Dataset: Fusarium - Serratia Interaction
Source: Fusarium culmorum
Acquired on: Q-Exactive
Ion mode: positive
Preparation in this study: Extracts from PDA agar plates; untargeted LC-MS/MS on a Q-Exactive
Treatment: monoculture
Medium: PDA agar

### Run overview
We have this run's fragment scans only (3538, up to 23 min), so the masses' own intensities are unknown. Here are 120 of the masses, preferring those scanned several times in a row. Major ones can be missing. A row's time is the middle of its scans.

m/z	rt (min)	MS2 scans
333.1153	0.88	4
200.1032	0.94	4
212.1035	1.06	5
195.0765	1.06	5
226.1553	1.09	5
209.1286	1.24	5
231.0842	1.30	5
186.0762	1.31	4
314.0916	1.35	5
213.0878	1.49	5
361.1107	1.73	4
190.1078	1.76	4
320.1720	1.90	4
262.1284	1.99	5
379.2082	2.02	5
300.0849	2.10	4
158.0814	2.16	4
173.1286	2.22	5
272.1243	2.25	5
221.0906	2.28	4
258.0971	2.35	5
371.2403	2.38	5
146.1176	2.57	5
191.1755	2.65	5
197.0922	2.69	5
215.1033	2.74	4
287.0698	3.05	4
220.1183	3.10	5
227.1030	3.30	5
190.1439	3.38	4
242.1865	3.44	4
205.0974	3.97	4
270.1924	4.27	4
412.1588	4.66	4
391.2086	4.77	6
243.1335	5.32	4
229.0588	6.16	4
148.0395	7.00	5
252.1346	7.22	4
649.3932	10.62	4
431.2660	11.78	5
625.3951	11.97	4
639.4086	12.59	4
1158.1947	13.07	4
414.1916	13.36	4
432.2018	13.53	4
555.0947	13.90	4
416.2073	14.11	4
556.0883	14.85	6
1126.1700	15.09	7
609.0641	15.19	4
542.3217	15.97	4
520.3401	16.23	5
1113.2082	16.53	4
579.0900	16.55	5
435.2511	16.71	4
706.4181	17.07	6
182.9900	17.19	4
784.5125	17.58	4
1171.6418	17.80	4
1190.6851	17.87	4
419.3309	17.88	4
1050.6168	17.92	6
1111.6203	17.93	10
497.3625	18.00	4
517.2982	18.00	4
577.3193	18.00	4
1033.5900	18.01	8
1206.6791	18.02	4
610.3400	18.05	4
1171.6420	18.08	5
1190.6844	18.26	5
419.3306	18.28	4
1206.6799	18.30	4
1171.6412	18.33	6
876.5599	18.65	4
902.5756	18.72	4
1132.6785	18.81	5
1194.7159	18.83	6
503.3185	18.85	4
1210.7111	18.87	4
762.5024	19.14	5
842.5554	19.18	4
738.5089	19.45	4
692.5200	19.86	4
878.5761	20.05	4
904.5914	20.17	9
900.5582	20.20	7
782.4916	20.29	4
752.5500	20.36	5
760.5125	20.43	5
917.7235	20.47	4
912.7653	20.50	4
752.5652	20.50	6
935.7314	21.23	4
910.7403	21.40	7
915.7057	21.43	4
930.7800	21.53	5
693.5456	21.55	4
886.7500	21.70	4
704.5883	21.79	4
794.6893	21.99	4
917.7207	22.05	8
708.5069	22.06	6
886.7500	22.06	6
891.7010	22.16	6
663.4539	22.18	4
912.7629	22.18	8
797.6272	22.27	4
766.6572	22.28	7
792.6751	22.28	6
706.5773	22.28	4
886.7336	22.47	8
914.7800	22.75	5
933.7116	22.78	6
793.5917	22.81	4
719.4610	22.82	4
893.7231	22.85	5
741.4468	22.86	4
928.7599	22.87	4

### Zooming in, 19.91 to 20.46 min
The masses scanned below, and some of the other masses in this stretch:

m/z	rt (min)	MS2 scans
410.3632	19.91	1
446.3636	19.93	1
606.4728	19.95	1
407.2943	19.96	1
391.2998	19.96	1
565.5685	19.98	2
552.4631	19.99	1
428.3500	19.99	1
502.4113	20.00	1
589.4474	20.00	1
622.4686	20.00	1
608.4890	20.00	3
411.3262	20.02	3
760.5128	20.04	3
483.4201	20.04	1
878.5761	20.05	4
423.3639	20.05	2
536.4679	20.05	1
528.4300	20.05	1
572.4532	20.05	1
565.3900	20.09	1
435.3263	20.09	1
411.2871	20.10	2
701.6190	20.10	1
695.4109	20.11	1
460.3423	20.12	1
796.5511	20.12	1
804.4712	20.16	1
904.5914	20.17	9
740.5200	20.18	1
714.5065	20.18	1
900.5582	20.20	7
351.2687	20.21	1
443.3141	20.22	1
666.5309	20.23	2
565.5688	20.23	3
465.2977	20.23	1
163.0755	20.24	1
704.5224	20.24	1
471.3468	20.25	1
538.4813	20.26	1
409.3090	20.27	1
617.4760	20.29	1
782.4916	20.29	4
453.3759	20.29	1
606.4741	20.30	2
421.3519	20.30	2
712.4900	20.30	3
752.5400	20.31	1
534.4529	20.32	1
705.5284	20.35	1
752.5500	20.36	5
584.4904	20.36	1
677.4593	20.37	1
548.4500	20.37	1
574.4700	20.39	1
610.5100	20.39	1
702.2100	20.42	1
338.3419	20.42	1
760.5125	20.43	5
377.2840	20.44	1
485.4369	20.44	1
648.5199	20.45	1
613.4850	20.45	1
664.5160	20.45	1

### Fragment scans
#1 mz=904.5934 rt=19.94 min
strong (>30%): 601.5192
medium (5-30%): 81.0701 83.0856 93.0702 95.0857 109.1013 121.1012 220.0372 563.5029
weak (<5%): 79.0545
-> C47H87NO13P+; most likely C47H86NO13P as [M+H]+. No structure assigned. Confidence 0.97. Class: Glycerophospholipids.
Assigned peaks: 601.5192 C39H69O4+; 563.5029 C36H67O4+; 220.0372 C7H11NO5P+; 121.1012 C9H13+; 109.1013 C8H13+; 95.0857 C7H11+; 93.0702 C7H9+; 83.0856 C6H11+; 81.0701 C6H9+; 79.0545 C6H7+
Chance of each structure for C47H86NO13P [M+H]+: 21% CCCCCC=CCC=CCCCCCCCC(=O)OC(COC(=O)CCCCCCCC=CCCCCCCCC)COP(=O)(O)OCCNCC1(O)OCC(O)C(O)C1O (in silico); 6% CCCCCC=CCC=CCC=CCCCCCCC(=O)OC(COC(=O)CCCCCCCCCCCCCCC)COP(=O)(O)OCCNCC1(O)OCC(O)C(O)C1O; 73% other

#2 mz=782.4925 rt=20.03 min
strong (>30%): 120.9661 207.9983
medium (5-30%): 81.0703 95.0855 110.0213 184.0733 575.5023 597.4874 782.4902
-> Probably PS 34:2, C40H74NO10P, as [M+Na]+. This ion alone may not settle the call. Confidence 0.85.
Assigned peaks: 782.4902 precursor; 207.9983 C3H8NNaO6P+; 110.0213 C3H5NNaO2+; 95.0855 C7H11+; 81.0703 C6H9+

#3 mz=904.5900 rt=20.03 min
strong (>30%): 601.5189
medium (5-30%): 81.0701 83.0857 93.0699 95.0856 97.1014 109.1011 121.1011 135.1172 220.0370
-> C47H87NO13P+; most likely C47H86NO13P as [M+H]+. No structure assigned. Confidence 0.96. Class: Glycerophospholipids.
Assigned peaks: 601.5189 C39H69O4+; 220.0370 C7H11NO5P+; 135.1172 C10H15+; 121.1011 C9H13+; 109.1011 C8H13+; 97.1014 C7H13+; 95.0856 C7H11+; 93.0699 C7H9+; 83.0857 C6H11+; 81.0701 C6H9+
Chance of each structure for C47H86NO13P [M+H]+: 21% CCCCCC=CCC=CCCCCCCCC(=O)OC(COC(=O)CCCCCCCC=CCCCCCCCC)COP(=O)(O)OCCNCC1(O)OCC(O)C(O)C1O (in silico); 6% CCCCCC=CCC=CCC=CCCCCCCC(=O)OC(COC(=O)CCCCCCCCCCCCCCC)COP(=O)(O)OCCNCC1(O)OCC(O)C(O)C1O; 73% other

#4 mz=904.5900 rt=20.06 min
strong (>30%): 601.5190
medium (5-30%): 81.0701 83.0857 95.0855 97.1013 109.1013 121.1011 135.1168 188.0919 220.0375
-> C47H87NO13P+; most likely C47H86NO13P as [M+H]+. No structure assigned. Confidence 0.96. Class: Glycerophospholipids.
Assigned peaks: 601.5190 C39H69O4+; 220.0375 C7H11NO5P+; 188.0919 C8H14NO4+; 135.1168 C10H15+; 121.1011 C9H13+; 109.1013 C8H13+; 97.1013 C7H13+; 95.0855 C7H11+; 83.0857 C6H11+; 81.0701 C6H9+
Chance of each structure for C47H86NO13P [M+H]+: 21% CCCCCC=CCC=CCCCCCCCC(=O)OC(COC(=O)CCCCCCCC=CCCCCCCCC)COP(=O)(O)OCCNCC1(O)OCC(O)C(O)C1O (in silico); 6% CCCCCC=CCC=CCC=CCCCCCCC(=O)OC(COC(=O)CCCCCCCCCCCCCCC)COP(=O)(O)OCCNCC1(O)OCC(O)C(O)C1O; 73% other

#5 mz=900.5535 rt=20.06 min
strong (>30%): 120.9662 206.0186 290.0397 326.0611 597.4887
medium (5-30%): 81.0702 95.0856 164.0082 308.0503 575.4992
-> C45H84NNaO13P+; most likely C45H84NO13P as [M+Na]+. No structure assigned. Confidence 0.91. Class: Glycerophospholipids.
Assigned peaks: 575.4992 C35H68NaO4+; 290.0397 C8H14NNaO7P+; 206.0186 C4H10NNaO5P+; 164.0082 C2H8NNaO4P+; 95.0856 C7H11+; 81.0702 C6H9+
Chance of each structure for C45H84NO13P [M+Na]+: 21% CCCCCC=CCC=CCCCCCCCC(=O)OC(COC(=O)CCCCCCCCCCCCCCC)COP(=O)(O)OCCNCC1(O)OCC(O)C(O)C1O; 4% CCCCCC=CCC=CCCCCCCCC(=O)OC(COC(=O)CCCCCCCCCCCCCCC)COP(=O)(O)OCCNC1OC(CO)C(O)C(O)C1O; 75% other

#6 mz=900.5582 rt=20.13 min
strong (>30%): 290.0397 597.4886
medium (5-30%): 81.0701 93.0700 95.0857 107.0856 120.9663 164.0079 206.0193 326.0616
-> Tentatively CCCCCC=CCC=CCCCCCCCC(=O)OC(COC(=O)CCCCCCCCCCCCCCC)COP(=O)(O)OCCNCC1(O)OCC(O)C(O)C1O or a related isomer (C45H84NO13P, [M+Na]+). Confidence 0.59. Class: Glycerophospholipids. This ion alone may not settle the call.
Assigned peaks: 290.0397 C8H14NNaO7P+; 206.0193 C4H10NNaO5P+; 164.0079 C2H8NNaO4P+; 107.0856 C8H11+; 95.0857 C7H11+; 93.0700 C7H9+; 81.0701 C6H9+

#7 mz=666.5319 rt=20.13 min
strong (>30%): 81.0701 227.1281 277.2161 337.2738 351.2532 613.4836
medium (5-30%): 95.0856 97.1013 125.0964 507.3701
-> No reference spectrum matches. Tentative formulas, best first: C39H72NO7+ 0.85. Assuming C39H72NO7+: assigned product ions: 613.4836 C39H65O5+, 507.3701 C30H51O6+, 351.2532 C21H35O4+, 337.2738 C21H37O3+, 277.2161 C18H29O2+, 227.1281 C12H19O4+, 125.0964 C8H13O+, 97.1013 C7H13+, 95.0856 C7H11+, 81.0701 C6H9+.

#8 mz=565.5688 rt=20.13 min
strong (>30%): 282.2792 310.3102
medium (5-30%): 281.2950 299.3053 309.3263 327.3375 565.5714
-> Tentatively N-[2-(hexadecanoylamino)ethyl]octadecanamide, CCCCCCCCCCCCCCCCCC(=O)NCCNC(=O)CCCCCCCCCCCCCCC or a related isomer (C36H72N2O2, [M+H]+). Confidence 0.51. Class: Fatty Acyls.
Assigned peaks: 565.5714 precursor; 327.3375 C20H43N2O+; 310.3102 C20H40NO+; 309.3263 C20H41N2+; 299.3053 C18H39N2O+; 282.2792 C18H36NO+; 281.2950 C18H37N2+

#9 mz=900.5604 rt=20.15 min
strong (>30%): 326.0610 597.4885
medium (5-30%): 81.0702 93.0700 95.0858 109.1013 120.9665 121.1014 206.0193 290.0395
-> Tentatively CCCCCC=CCC=CCCCCCCCC(=O)OC(COC(=O)CCCCCCCCCCCCCCC)COP(=O)(O)OCCNCC1(O)OCC(O)C(O)C1O or a related isomer (C45H84NO13P, [M+Na]+). Confidence 0.56. Class: Glycerophospholipids. This ion alone may not settle the call.
Assigned peaks: 290.0395 C8H14NNaO7P+; 206.0193 C4H10NNaO5P+; 121.1014 C9H13+; 109.1013 C8H13+; 95.0858 C7H11+; 93.0700 C7H9+; 81.0702 C6H9+

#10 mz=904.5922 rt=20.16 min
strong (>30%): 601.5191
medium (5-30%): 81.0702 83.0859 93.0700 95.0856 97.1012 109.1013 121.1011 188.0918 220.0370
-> C47H87NO13P+; most likely C47H86NO13P as [M+H]+. No structure assigned. Confidence 0.96. Class: Glycerophospholipids.
Assigned peaks: 601.5191 C39H69O4+; 220.0370 C7H11NO5P+; 188.0918 C8H14NO4+; 121.1011 C9H13+; 109.1013 C8H13+; 97.1012 C7H13+; 95.0856 C7H11+; 93.0700 C7H9+; 83.0859 C6H11+; 81.0702 C6H9+
Chance of each structure for C47H86NO13P [M+H]+: 21% CCCCCC=CCC=CCCCCCCCC(=O)OC(COC(=O)CCCCCCCC=CCCCCCCCC)COP(=O)(O)OCCNCC1(O)OCC(O)C(O)C1O (in silico); 6% CCCCCC=CCC=CCC=CCCCCCCC(=O)OC(COC(=O)CCCCCCCCCCCCCCC)COP(=O)(O)OCCNCC1(O)OCC(O)C(O)C1O; 73% other

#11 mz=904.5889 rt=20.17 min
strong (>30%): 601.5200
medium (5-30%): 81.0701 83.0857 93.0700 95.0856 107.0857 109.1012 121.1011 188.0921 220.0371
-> C47H87NO13P+; most likely C47H86NO13P as [M+H]+. No structure assigned. Confidence 0.96. Class: Glycerophospholipids.
Assigned peaks: 601.5200 C39H69O4+; 220.0371 C7H11NO5P+; 188.0921 C8H14NO4+; 121.1011 C9H13+; 109.1012 C8H13+; 107.0857 C8H11+; 95.0856 C7H11+; 93.0700 C7H9+; 83.0857 C6H11+; 81.0701 C6H9+
Chance of each structure for C47H86NO13P [M+H]+: 21% CCCCCC=CCC=CCCCCCCCC(=O)OC(COC(=O)CCCCCCCC=CCCCCCCCC)COP(=O)(O)OCCNCC1(O)OCC(O)C(O)C1O (in silico); 6% CCCCCC=CCC=CCC=CCCCCCCC(=O)OC(COC(=O)CCCCCCCCCCCCCCC)COP(=O)(O)OCCNCC1(O)OCC(O)C(O)C1O; 73% other

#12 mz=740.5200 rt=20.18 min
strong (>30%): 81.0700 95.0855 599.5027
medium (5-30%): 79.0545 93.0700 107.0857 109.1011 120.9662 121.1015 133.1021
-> Fragments are those of a phosphatidylethanolamine. Mass fits PE 36:4, C41H74NO8P, as [M+H]+.
Assigned peaks: 599.5027 C39H67O4+ (C2H8NO4P lost); 133.1021 C10H13+; 121.1015 C9H13+; 109.1011 C8H13+; 107.0857 C8H11+; 95.0855 C7H11+; 93.0700 C7H9+; 81.0700 C6H9+; 79.0545 C6H7+

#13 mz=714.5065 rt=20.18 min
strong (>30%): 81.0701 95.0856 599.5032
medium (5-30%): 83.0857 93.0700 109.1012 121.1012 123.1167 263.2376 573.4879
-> The ion is C39H73NO8P+. Confidence 0.96. Class: Glycerophospholipids.
Assigned peaks: 573.4879 C37H65O4+ (C2H8NO4P lost); 263.2376 C18H31O+; 123.1167 C9H15+; 121.1012 C9H13+; 109.1012 C8H13+; 95.0856 C7H11+; 93.0700 C7H9+; 83.0857 C6H11+; 81.0701 C6H9+

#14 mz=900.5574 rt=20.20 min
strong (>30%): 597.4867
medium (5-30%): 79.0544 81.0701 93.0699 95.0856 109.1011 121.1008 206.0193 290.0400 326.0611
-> Tentatively CCCCCC=CCC=CCCCCCCCC(=O)OC(COC(=O)CCCCCCCCCCCCCCC)COP(=O)(O)OCCNCC1(O)OCC(O)C(O)C1O or a related isomer (C45H84NO13P, [M+Na]+). Confidence 0.57. Class: Glycerophospholipids. This ion alone may not settle the call.
Assigned peaks: 290.0400 C8H14NNaO7P+; 206.0193 C4H10NNaO5P+; 121.1008 C9H13+; 109.1011 C8H13+; 95.0856 C7H11+; 93.0699 C7H9+; 81.0701 C6H9+; 79.0544 C6H7+

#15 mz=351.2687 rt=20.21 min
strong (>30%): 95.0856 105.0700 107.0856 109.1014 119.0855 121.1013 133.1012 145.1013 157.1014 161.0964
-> The ion is C25H35O+. Confidence 1.00. Class: Prenol lipids.
Assigned peaks: 161.0964 C11H13O+ (C14H22 lost); 157.1014 C12H13+ (C13H22O lost); 145.1013 C11H13+; 133.1012 C10H13+; 121.1013 C9H13+; 119.0855 C9H11+; 109.1014 C8H13+; 107.0856 C8H11+; 105.0700 C8H9+; 95.0856 C7H11+

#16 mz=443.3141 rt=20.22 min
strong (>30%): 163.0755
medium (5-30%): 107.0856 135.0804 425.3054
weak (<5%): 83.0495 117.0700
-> The ion is C28H43O4+. Confidence 0.99.
Assigned peaks: 425.3054 C28H41O3+ (H2O lost); 163.0755 C10H11O2+; 135.0804 C9H11O+; 117.0700 C9H9+; 107.0856 C8H11+; 83.0495 C5H7O+

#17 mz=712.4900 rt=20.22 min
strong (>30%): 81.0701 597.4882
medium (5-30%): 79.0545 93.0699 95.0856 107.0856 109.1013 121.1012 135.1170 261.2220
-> The ion is C39H71NO8P+. Confidence 0.93. Class: Glycerophospholipids.
Assigned peaks: 261.2220 C18H29O+; 135.1170 C10H15+; 121.1012 C9H13+; 109.1013 C8H13+; 107.0856 C8H11+; 95.0856 C7H11+; 93.0699 C7H9+; 81.0701 C6H9+; 79.0545 C6H7+

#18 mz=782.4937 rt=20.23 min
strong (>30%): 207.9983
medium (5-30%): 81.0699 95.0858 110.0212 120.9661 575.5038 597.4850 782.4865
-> C40H74NNaO10P+; most likely C40H74NO10P as [M+Na]+. No structure assigned. Confidence 0.90. Class: Glycerophospholipids.
Assigned peaks: 782.4865 precursor; 207.9983 C3H8NNaO6P+; 110.0212 C3H5NNaO2+; 95.0858 C7H11+; 81.0699 C6H9+

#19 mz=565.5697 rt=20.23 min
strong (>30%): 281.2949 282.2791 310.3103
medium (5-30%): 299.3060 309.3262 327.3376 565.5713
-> Tentatively N-[2-(hexadecanoylamino)ethyl]octadecanamide, CCCCCCCCCCCCCCCCCC(=O)NCCNC(=O)CCCCCCCCCCCCCCC or a related isomer (C36H72N2O2, [M+H]+). Confidence 0.51. Class: Fatty Acyls.
Assigned peaks: 565.5713 precursor; 327.3376 C20H43N2O+; 310.3103 C20H40NO+; 309.3262 C20H41N2+; 299.3060 C18H39N2O+; 282.2791 C18H36NO+; 281.2949 C18H37N2+

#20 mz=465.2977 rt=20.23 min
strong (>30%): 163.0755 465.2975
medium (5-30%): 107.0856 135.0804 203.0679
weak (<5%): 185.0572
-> The ion is C28H42NaO4+. This ion alone may not settle the call. Confidence 0.97.
Assigned peaks: 465.2975 precursor; 203.0679 C10H12NaO3+; 185.0572 C10H10NaO2+; 163.0755 C10H11O2+; 135.0804 C9H11O+; 107.0856 C8H11+

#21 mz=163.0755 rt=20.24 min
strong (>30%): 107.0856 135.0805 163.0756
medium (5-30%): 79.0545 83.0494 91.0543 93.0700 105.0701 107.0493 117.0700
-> The ion is C10H11O2+. Confidence 1.00.
Assigned peaks: 163.0756 precursor; 135.0805 C9H11O+ (CO lost); 117.0700 C9H9+ (CH2O2 lost); 107.0856 C8H11+ (C2O2 lost); 107.0493 C7H7O+ (C3H4O lost); 105.0701 C8H9+ (C2H2O2 lost); 93.0700 C7H9+ (C3H2O2 lost); 91.0543 C7H7+ (C3H4O2 lost); 83.0494 C5H7O+ (C5H4O lost); 79.0545 C6H7+ (C4H4O2 lost)

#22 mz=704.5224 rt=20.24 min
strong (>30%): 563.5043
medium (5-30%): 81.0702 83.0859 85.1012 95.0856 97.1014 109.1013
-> PE 33:1, C38H74NO8P, [M+H]+; phosphatidylethanolamine by its class-specific fragments.
Assigned peaks: 563.5043 C36H67O4+ (C2H8NO4P lost); 109.1013 C8H13+; 97.1014 C7H13+; 95.0856 C7H11+; 85.1012 C6H13+; 83.0859 C6H11+; 81.0702 C6H9+

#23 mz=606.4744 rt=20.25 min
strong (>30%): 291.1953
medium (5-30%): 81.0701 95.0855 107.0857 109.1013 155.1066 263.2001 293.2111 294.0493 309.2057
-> C36H64NO6+; most likely C36H60O6 as [M+NH4]+. No structure assigned. Confidence 0.90.
Assigned peaks: 309.2057 C18H29O4+; 293.2111 C18H29O3+; 291.1953 C18H27O3+; 263.2001 C17H27O2+; 155.1066 C9H15O2+; 109.1013 C8H13+; 107.0857 C8H11+; 95.0855 C7H11+; 81.0701 C6H9+

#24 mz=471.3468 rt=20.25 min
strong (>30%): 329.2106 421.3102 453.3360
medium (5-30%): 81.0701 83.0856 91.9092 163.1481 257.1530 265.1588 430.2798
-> The ion is C30H47O4+. Confidence 0.99. Class: Steroids and steroid derivatives.
Assigned peaks: 453.3360 C30H45O3+ (H2O lost); 421.3102 C29H41O2+; 329.2106 C21H29O3+ (C9H18O lost); 257.1530 C17H21O2+; 163.1481 C12H19+; 83.0856 C6H11+; 81.0701 C6H9+

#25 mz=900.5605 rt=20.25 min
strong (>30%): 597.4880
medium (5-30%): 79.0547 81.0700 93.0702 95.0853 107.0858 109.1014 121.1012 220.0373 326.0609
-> C45H84NNaO13P+; most likely C45H84NO13P as [M+Na]+. No structure assigned. This ion alone may not settle the call. Confidence 0.72.
Assigned peaks: 121.1012 C9H13+; 109.1014 C8H13+; 107.0858 C8H11+; 95.0853 C7H11+; 93.0702 C7H9+; 81.0700 C6H9+; 79.0547 C6H7+

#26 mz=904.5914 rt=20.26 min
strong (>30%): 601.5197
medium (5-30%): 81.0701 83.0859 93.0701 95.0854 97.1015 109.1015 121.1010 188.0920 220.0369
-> C47H87NO13P+; most likely C47H86NO13P as [M+H]+. No structure assigned. Confidence 0.95. Class: Glycerophospholipids.
Assigned peaks: 601.5197 C39H69O4+; 220.0369 C7H11NO5P+; 188.0920 C8H14NO4+; 121.1010 C9H13+; 109.1015 C8H13+; 97.1015 C7H13+; 95.0854 C7H11+; 93.0701 C7H9+; 83.0859 C6H11+; 81.0701 C6H9+
Chance of each structure for C47H86NO13P [M+H]+: 21% CCCCCC=CCC=CCCCCCCCC(=O)OC(COC(=O)CCCCCCCC=CCCCCCCCC)COP(=O)(O)OCCNCC1(O)OCC(O)C(O)C1O (in silico); 6% CCCCCC=CCC=CCC=CCCCCCCC(=O)OC(COC(=O)CCCCCCCCCCCCCCC)COP(=O)(O)OCCNCC1(O)OCC(O)C(O)C1O; 73% other

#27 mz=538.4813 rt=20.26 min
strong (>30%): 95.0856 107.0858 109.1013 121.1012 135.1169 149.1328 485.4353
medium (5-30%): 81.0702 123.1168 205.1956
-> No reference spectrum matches. Tentative formulas, best first: C33H64NO4+ 0.47. By mass alone: 149.1328 C11H17+, 135.1169 C10H15+, 123.1168 C9H15+, 121.1012 C9H13+, 109.1013 C8H13+, 107.0858 C8H11+, 95.0856 C7H11+, 81.0702 C6H9+.

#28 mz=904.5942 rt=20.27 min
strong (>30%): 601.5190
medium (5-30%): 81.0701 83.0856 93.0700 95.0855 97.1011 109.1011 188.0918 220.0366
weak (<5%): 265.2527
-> C47H87NO13P+; most likely C47H86NO13P as [M+H]+. No structure assigned. Confidence 0.96. Class: Glycerophospholipids.
Assigned peaks: 601.5190 C39H69O4+; 265.2527 C18H33O+; 220.0366 C7H11NO5P+; 188.0918 C8H14NO4+; 109.1011 C8H13+; 97.1011 C7H13+; 95.0855 C7H11+; 93.0700 C7H9+; 83.0856 C6H11+; 81.0701 C6H9+
Chance of each structure for C47H86NO13P [M+H]+: 21% CCCCCC=CCC=CCCCCCCCC(=O)OC(COC(=O)CCCCCCCC=CCCCCCCCC)COP(=O)(O)OCCNCC1(O)OCC(O)C(O)C1O (in silico); 6% CCCCCC=CCC=CCC=CCCCCCCC(=O)OC(COC(=O)CCCCCCCCCCCCCCC)COP(=O)(O)OCCNCC1(O)OCC(O)C(O)C1O; 73% other

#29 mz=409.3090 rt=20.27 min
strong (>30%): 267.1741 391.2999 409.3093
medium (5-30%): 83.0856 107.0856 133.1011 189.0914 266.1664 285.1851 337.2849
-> The ion is C28H41O2+. Confidence 0.99.
Assigned peaks: 409.3093 precursor; 391.2999 C28H39O+ (H2O lost); 285.1851 C19H25O2+ (C9H16 lost); 267.1741 C19H23O+ (C9H18O lost); 266.1664 C19H22O+•; 189.0914 C12H13O2+; 133.1011 C10H13+; 107.0856 C8H11+; 83.0856 C6H11+
Chance of each structure for C28H40O2 [M+H]+: 10% CC(C)C(C)C=CC(C)C1CCC2=C3C=CC4=CC(=O)CCC4(C)C3(O)CCC21C; 4% CC(C)C(C)C=CC(C)C1CC(O)C2C3=C(CCC12C)C1(C)CCC=CC1=CC3=O (in silico); 3% CC(C)C(C)C=CC(C)C1CCC2(O)C3=CC=C4CC(=O)CCC4(C)C3=CCC12C (in silico); 83% other

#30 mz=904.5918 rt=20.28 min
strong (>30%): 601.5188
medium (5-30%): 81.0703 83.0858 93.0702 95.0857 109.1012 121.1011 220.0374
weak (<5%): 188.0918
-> C47H87NO13P+; most likely C47H86NO13P as [M+H]+. No structure assigned. Confidence 0.96. Class: Glycerophospholipids.
Assigned peaks: 601.5188 C39H69O4+; 220.0374 C7H11NO5P+; 188.0918 C8H14NO4+; 121.1011 C9H13+; 109.1012 C8H13+; 95.0857 C7H11+; 93.0702 C7H9+; 83.0858 C6H11+; 81.0703 C6H9+
Chance of each structure for C47H86NO13P [M+H]+: 21% CCCCCC=CCC=CCCCCCCCC(=O)OC(COC(=O)CCCCCCCC=CCCCCCCCC)COP(=O)(O)OCCNCC1(O)OCC(O)C(O)C1O (in silico); 6% CCCCCC=CCC=CCC=CCCCCCCC(=O)OC(COC(=O)CCCCCCCCCCCCCCC)COP(=O)(O)OCCNCC1(O)OCC(O)C(O)C1O; 73% other

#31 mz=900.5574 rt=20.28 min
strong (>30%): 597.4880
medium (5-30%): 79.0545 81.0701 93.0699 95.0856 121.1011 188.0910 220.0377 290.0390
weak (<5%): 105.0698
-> C47H83NO13P+; most likely C47H82NO13P as [M+H]+. No structure assigned. Confidence 0.96. Class: Glycerophospholipids.
Assigned peaks: 220.0377 C7H11NO5P+; 188.0910 C8H14NO4+; 121.1011 C9H13+; 105.0698 C8H9+; 95.0856 C7H11+; 93.0699 C7H9+; 81.0701 C6H9+; 79.0545 C6H7+
Chance of each structure for C47H82NO13P [M+H]+: 17% CCC=CCC=CCC=CCCCCCCCC(=O)OC(COC(=O)CCCCCCCC=CCC=CCCCCC)COP(=O)(O)OCCNCC1(O)OCC(O)C(O)C1O (in silico); 83% other

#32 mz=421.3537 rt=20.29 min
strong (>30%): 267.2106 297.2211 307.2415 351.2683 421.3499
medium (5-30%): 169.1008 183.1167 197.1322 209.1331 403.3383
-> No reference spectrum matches. Formula: undetermined. By mass alone: 169.1008 C13H13+.

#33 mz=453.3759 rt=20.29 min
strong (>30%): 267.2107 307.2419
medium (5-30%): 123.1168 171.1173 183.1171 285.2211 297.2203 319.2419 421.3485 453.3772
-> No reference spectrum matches. Formula: undetermined. Precursor loses CH4O to 421.3485. By mass alone: 171.1173 C13H15+, 123.1168 C9H15+.

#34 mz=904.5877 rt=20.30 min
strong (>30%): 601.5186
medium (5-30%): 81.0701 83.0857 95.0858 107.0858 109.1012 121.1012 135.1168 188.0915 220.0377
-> C47H87NO13P+; most likely C47H86NO13P as [M+H]+. No structure assigned. Confidence 0.96. Class: Glycerophospholipids.
Assigned peaks: 601.5186 C39H69O4+; 220.0377 C7H11NO5P+; 188.0915 C8H14NO4+; 135.1168 C10H15+; 121.1012 C9H13+; 109.1012 C8H13+; 107.0858 C8H11+; 95.0858 C7H11+; 83.0857 C6H11+; 81.0701 C6H9+
Chance of each structure for C47H86NO13P [M+H]+: 21% CCCCCC=CCC=CCCCCCCCC(=O)OC(COC(=O)CCCCCCCC=CCCCCCCCC)COP(=O)(O)OCCNCC1(O)OCC(O)C(O)C1O (in silico); 6% CCCCCC=CCC=CCC=CCCCCCCC(=O)OC(COC(=O)CCCCCCCCCCCCCCC)COP(=O)(O)OCCNCC1(O)OCC(O)C(O)C1O; 73% other

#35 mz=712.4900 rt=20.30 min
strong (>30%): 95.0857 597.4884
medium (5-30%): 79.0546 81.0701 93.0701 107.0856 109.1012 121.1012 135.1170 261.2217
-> The ion is C39H71NO8P+. Confidence 0.93. Class: Glycerophospholipids.
Assigned peaks: 261.2217 C18H29O+; 135.1170 C10H15+; 121.1012 C9H13+; 109.1012 C8H13+; 107.0856 C8H11+; 95.0857 C7H11+; 93.0701 C7H9+; 81.0701 C6H9+; 79.0546 C6H7+

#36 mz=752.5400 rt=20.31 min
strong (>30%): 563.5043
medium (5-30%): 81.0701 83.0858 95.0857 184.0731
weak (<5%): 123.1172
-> Fragments are those of a phosphatidylglycerol (or its isomer BMP). Mass fits PG 33:1, C39H75O10P, as [M+NH4]+. Sum composition; the individual chains are not resolved.
Assigned peaks: 563.5043 C36H67O4+; 123.1172 C9H15+; 95.0857 C7H11+; 83.0858 C6H11+; 81.0701 C6H9+

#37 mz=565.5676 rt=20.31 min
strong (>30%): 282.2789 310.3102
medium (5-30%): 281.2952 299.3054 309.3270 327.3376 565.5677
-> Tentatively N-[2-(hexadecanoylamino)ethyl]octadecanamide, CCCCCCCCCCCCCCCCCC(=O)NCCNC(=O)CCCCCCCCCCCCCCC or a related isomer (C36H72N2O2, [M+H]+). Confidence 0.51. Class: Fatty Acyls.
Assigned peaks: 565.5677 precursor; 327.3376 C20H43N2O+; 310.3102 C20H40NO+; 309.3270 C20H41N2+; 299.3054 C18H39N2O+; 282.2789 C18H36NO+; 281.2952 C18H37N2+

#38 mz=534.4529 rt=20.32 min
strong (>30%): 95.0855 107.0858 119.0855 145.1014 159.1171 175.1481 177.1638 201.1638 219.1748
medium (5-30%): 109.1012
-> The ion is C33H60NO4+. Confidence 0.99.
Assigned peaks: 219.1748 C15H23O+; 201.1638 C15H21+; 177.1638 C13H21+; 175.1481 C13H19+; 159.1171 C12H15+; 145.1014 C11H13+; 119.0855 C9H11+; 109.1012 C8H13+; 107.0858 C8H11+; 95.0855 C7H11+

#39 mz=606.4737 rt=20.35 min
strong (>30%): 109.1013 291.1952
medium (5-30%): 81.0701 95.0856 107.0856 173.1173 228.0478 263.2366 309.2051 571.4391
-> C36H64NO6+; most likely C36H60O6 as [M+NH4]+. No structure assigned. Confidence 0.89.
Assigned peaks: 571.4391 C36H59O5+ (H2O + NH3 lost); 309.2051 C18H29O4+; 291.1952 C18H27O3+; 263.2366 C18H31O+; 173.1173 C9H17O3+; 109.1013 C8H13+; 107.0856 C8H11+; 95.0856 C7H11+; 81.0701 C6H9+

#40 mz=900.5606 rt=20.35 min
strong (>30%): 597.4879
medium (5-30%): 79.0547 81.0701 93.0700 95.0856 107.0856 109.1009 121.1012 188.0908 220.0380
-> C47H83NO13P+; most likely C47H82NO13P as [M+H]+. No structure assigned. Confidence 0.95. Class: Glycerophospholipids.
Assigned peaks: 220.0380 C7H11NO5P+; 121.1012 C9H13+; 109.1009 C8H13+; 107.0856 C8H11+; 95.0856 C7H11+; 93.0700 C7H9+; 81.0701 C6H9+; 79.0547 C6H7+
Chance of each structure for C47H82NO13P [M+H]+: 17% CCC=CCC=CCC=CCCCCCCCC(=O)OC(COC(=O)CCCCCCCC=CCC=CCCCCC)COP(=O)(O)OCCNCC1(O)OCC(O)C(O)C1O (in silico); 83% other

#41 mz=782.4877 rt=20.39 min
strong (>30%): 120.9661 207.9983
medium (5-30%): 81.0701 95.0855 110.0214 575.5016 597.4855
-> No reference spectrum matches. Formula: undetermined. By mass alone: 95.0855 C7H11+, 81.0701 C6H9+.

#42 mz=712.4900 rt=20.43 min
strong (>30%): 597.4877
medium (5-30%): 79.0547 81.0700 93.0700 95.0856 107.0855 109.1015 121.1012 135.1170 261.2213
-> The ion is C39H71NO8P+. Confidence 0.93. Class: Glycerophospholipids.
Assigned peaks: 261.2213 C18H29O+; 135.1170 C10H15+; 121.1012 C9H13+; 109.1015 C8H13+; 107.0855 C8H11+; 95.0856 C7H11+; 93.0700 C7H9+; 81.0700 C6H9+; 79.0547 C6H7+

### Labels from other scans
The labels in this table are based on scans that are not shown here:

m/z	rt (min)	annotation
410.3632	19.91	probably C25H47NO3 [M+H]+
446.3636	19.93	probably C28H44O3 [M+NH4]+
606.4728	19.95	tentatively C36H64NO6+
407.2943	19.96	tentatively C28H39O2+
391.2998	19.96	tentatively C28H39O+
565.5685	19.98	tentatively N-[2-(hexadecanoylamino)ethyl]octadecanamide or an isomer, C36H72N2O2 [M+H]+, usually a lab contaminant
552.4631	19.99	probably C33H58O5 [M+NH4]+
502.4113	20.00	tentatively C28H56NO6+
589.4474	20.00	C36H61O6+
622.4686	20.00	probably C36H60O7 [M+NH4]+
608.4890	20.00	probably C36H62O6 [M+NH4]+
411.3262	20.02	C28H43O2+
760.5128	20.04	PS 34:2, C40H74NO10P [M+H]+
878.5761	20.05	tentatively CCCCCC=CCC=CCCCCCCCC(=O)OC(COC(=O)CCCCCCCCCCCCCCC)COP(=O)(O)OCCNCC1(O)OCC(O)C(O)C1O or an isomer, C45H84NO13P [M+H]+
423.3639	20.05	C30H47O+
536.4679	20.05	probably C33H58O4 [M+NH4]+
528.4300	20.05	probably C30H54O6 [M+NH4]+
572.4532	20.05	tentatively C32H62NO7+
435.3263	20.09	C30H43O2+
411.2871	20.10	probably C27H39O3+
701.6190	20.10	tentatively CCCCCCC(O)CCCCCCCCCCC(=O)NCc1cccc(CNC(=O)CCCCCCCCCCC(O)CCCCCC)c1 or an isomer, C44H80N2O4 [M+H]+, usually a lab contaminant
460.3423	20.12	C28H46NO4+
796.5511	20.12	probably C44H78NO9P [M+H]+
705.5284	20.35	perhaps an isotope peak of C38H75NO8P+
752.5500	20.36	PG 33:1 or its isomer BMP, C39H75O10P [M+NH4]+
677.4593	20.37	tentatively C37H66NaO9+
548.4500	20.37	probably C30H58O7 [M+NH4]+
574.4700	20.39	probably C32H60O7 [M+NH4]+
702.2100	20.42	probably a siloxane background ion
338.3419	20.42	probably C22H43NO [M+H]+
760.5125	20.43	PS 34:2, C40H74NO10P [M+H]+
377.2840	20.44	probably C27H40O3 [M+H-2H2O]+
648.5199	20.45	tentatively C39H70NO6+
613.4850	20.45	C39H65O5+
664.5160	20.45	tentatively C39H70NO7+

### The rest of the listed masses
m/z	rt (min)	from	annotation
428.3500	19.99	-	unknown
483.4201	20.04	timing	probably [M+H-2H2O]+ of the molecule that gives 536.4679 (C33H58O4)
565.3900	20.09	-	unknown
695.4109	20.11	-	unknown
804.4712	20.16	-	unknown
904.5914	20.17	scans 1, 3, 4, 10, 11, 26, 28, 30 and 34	probably C47H86NO13P [M+H]+
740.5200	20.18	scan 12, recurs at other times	PE 36:4, C41H74NO8P [M+H]+ (perhaps background, or a peak's tail)
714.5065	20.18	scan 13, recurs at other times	C39H73NO8P+ (perhaps background, or a peak's tail)
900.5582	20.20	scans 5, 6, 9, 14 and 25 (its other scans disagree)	tentatively CCCCCC=CCC=CCCCCCCCC(=O)OC(COC(=O)CCCCCCCCCCCCCCC)COP(=O)(O)OCCNCC1(O)OCC(O)C(O)C1O or an isomer, C45H84NO13P [M+Na]+
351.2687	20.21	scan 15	C25H35O+
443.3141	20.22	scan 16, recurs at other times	C28H43O4+ (perhaps background, or a peak's tail)
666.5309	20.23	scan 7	unknown
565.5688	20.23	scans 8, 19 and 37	tentatively N-[2-(hexadecanoylamino)ethyl]octadecanamide or an isomer, C36H72N2O2 [M+H]+, usually a lab contaminant
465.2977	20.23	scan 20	probably C28H42NaO4+
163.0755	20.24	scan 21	C10H11O2+
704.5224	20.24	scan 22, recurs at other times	PE 33:1, C38H74NO8P [M+H]+ (perhaps background, or a peak's tail)
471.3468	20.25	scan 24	C30H47O4+
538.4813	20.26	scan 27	unknown
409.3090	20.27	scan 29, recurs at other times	C28H41O2+ (perhaps background, or a peak's tail)
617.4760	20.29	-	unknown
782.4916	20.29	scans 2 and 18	likely PS 34:2, C40H74NO10P [M+Na]+
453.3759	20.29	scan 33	unknown
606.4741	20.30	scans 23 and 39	probably C36H60O6 [M+NH4]+
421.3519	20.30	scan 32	unknown
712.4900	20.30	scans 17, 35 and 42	C39H71NO8P+
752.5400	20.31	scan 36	PG 33:1 or its isomer BMP, C39H75O10P [M+NH4]+
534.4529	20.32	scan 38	C33H60NO4+
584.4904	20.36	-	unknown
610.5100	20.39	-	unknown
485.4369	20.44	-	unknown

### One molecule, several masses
- At 20.05 min, 2 masses probably come from one molecule, C33H58O4: 536.4679 [M+NH4]+ and 483.4201 [M+H-2H2O]+.